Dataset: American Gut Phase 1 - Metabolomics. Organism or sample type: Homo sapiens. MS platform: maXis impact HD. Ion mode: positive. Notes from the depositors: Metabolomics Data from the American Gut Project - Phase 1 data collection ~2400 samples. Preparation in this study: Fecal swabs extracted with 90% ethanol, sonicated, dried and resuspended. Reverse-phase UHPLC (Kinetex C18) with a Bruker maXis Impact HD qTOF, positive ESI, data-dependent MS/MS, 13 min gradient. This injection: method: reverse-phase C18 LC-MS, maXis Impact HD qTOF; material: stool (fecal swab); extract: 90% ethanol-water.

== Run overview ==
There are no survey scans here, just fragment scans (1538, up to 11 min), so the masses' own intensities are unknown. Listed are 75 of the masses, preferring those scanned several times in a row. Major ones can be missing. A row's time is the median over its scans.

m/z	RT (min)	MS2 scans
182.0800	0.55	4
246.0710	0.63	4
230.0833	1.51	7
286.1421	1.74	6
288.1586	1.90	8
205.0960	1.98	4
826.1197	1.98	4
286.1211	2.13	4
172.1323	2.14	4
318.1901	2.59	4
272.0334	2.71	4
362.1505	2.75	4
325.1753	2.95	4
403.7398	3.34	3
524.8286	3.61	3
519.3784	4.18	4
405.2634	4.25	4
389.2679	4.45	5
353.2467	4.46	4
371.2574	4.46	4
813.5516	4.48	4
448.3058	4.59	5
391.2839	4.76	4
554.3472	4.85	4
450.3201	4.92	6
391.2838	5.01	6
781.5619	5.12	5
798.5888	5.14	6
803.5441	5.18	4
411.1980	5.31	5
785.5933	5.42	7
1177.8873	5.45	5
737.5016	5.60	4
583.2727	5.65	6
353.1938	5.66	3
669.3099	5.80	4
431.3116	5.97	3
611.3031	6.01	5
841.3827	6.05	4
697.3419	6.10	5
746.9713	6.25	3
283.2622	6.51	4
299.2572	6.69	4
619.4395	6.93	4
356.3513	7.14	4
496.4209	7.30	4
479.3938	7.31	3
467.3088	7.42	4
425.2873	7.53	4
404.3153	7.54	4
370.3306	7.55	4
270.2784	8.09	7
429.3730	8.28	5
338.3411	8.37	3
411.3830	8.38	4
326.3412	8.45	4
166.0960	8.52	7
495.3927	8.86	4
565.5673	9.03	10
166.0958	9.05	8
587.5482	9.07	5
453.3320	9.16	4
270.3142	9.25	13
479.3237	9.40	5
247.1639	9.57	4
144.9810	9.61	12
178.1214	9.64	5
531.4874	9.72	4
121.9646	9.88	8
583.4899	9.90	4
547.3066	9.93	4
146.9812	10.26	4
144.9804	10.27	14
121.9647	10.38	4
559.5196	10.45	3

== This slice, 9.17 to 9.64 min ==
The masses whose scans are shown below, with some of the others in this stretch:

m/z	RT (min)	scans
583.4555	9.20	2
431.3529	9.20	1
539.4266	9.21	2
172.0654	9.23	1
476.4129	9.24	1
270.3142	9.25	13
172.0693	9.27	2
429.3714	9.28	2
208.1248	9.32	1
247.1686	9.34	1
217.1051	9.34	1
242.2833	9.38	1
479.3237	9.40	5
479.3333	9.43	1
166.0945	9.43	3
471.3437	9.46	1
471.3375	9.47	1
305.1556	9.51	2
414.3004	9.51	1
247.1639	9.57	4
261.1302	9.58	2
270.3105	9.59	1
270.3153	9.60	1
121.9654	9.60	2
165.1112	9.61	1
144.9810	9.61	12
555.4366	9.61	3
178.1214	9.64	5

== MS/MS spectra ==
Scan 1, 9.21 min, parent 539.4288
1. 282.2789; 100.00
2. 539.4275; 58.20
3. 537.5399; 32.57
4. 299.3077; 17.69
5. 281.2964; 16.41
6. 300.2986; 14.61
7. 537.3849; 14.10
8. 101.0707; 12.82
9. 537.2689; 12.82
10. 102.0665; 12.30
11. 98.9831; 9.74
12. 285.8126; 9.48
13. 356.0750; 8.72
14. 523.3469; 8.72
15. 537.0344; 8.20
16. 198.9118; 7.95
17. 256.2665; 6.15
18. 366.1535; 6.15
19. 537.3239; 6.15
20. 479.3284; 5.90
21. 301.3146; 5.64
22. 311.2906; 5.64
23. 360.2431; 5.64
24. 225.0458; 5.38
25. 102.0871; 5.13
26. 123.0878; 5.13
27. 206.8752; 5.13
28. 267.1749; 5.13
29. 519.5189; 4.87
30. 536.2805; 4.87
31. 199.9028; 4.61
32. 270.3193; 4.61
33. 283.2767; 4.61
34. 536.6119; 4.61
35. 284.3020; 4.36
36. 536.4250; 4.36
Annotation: Best ion formula, uncertain: C32H59O6+. This spectrum alone may not be enough to confirm it. Some main peaks are unassigned, so the spectrum may be mixed.

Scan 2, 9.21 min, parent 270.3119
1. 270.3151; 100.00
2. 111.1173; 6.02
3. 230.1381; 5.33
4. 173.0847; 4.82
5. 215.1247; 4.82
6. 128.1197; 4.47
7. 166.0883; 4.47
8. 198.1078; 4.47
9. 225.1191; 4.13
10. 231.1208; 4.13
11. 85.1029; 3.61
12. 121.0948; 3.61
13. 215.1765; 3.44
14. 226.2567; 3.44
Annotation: Ion formula C18H40N+; adduct and structure open. This scan alone may not settle the call.

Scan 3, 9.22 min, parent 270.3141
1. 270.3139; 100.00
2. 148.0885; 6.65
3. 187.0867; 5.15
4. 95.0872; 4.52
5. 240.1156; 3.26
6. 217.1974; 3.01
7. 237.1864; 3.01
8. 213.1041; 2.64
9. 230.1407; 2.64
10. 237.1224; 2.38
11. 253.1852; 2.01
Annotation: Best ion formula, uncertain: C18H40N+. This scan alone may not settle the call.

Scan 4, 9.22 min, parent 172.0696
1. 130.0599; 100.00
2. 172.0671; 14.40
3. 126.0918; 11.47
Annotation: Ion C6H10N3O3+, likely [M+H]+ of C6H9N3O3; structure open. This scan alone may not settle the call.
Peak formulas, by exact mass:
  130.0599 C4H8N3O2+ (C2H2O lost)

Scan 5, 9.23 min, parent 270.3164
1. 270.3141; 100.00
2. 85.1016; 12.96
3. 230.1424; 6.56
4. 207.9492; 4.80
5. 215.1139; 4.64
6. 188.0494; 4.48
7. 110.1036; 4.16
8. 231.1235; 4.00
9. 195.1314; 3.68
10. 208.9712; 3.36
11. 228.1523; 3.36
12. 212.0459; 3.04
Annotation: Best ion formula, uncertain: C18H40N+.

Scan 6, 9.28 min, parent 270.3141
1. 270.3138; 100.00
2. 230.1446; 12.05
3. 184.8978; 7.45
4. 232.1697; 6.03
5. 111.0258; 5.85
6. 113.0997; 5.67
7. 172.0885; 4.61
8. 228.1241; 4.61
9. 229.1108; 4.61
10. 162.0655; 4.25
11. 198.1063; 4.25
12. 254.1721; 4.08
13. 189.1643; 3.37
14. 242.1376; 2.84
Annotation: Ion formula C18H40N+; adduct and structure open. This scan alone may not settle the call.

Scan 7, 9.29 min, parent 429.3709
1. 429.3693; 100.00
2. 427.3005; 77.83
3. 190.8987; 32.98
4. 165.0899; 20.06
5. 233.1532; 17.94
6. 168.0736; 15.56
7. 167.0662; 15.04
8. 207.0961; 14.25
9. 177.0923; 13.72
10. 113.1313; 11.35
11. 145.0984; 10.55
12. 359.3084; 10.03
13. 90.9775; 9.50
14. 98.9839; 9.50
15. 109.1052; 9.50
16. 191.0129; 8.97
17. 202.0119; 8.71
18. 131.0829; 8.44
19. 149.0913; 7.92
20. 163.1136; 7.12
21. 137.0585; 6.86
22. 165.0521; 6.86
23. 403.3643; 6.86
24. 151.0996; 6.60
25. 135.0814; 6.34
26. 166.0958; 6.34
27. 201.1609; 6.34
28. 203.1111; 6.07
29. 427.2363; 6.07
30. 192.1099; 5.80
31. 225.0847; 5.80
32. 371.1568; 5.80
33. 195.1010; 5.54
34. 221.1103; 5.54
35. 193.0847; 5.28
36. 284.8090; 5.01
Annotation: Ion formula C29H49O2+; adduct and structure open. This scan alone may not settle the call.

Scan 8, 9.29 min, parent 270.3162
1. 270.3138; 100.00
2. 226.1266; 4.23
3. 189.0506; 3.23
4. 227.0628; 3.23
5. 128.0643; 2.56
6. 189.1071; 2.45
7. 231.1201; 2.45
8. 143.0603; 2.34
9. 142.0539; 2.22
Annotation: Ion formula C18H40N+; adduct and structure open. This scan alone may not settle the call.

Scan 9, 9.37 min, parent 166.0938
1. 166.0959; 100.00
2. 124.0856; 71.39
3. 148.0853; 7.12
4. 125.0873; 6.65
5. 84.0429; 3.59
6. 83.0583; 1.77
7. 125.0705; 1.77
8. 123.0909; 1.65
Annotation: Ranked ion formulas (unconfirmed): C6H13N3NaO+, score 0.08.

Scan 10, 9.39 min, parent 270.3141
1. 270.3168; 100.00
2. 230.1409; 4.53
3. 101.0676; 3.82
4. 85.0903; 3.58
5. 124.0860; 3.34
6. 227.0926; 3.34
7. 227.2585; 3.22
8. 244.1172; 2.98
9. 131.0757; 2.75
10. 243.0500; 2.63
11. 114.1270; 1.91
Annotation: Best ion formula, uncertain: C18H40N+. This scan alone may not settle the call.

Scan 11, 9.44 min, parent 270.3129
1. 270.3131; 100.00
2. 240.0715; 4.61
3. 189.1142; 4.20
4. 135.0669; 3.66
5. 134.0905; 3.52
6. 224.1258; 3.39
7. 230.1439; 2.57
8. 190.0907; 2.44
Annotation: Ion formula C18H40N+; adduct and structure open. This scan alone may not settle the call.

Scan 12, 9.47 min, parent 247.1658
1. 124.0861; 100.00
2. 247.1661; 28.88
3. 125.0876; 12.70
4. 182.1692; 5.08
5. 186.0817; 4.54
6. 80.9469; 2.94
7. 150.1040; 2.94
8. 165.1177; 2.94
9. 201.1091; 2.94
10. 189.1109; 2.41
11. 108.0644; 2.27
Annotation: Best ion formula, uncertain: C12H19N6+. This scan alone may not settle the call.
Peak formulas, by exact mass:
  247.1661 C12H19N6+ (precursor)
  124.0861 C6H10N3+ (C6H9N3 lost)

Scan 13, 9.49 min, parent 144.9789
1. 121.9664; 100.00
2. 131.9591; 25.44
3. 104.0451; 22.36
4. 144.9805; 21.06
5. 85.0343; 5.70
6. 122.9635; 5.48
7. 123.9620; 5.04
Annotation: Likely inorganic or metal-containing ion. This scan alone may not settle the call.

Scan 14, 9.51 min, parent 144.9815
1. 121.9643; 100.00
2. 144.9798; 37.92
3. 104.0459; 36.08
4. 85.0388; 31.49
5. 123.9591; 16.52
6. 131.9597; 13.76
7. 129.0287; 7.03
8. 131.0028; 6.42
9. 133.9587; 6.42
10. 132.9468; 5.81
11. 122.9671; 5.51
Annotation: Best ion formula, uncertain: C5H2N2NaS+. This scan alone may not settle the call. Some main peaks are unassigned, so the spectrum may be mixed.

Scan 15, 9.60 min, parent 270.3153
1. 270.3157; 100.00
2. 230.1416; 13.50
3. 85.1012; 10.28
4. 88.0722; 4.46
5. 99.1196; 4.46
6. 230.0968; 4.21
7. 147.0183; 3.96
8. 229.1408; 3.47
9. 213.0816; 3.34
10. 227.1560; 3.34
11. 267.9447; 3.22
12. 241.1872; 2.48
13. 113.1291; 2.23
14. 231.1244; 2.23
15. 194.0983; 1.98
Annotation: Best ion formula, uncertain: C18H40N+.

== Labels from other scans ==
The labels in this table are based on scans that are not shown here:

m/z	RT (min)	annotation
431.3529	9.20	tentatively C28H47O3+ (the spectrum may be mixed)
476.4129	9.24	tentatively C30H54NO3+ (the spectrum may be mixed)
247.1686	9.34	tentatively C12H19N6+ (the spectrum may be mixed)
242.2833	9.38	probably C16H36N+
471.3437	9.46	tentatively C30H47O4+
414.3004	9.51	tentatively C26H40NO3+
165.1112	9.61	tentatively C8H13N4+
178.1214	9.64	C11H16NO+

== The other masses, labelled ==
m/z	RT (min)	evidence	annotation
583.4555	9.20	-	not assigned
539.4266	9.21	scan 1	tentatively C32H59O6+ (the spectrum may be mixed)
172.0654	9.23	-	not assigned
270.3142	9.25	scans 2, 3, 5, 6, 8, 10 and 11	probably C18H40N+
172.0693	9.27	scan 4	probably C6H9N3O3 [M+H]+
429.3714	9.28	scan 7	probably C29H49O2+
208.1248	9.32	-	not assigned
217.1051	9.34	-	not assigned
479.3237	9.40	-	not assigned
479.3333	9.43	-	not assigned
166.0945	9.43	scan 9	not assigned
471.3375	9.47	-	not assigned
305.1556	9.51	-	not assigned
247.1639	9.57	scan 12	tentatively C12H19N6+
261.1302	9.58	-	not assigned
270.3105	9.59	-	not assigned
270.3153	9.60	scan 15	tentatively C18H40N+
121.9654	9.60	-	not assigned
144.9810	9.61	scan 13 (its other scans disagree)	probably an inorganic or metal-containing ion
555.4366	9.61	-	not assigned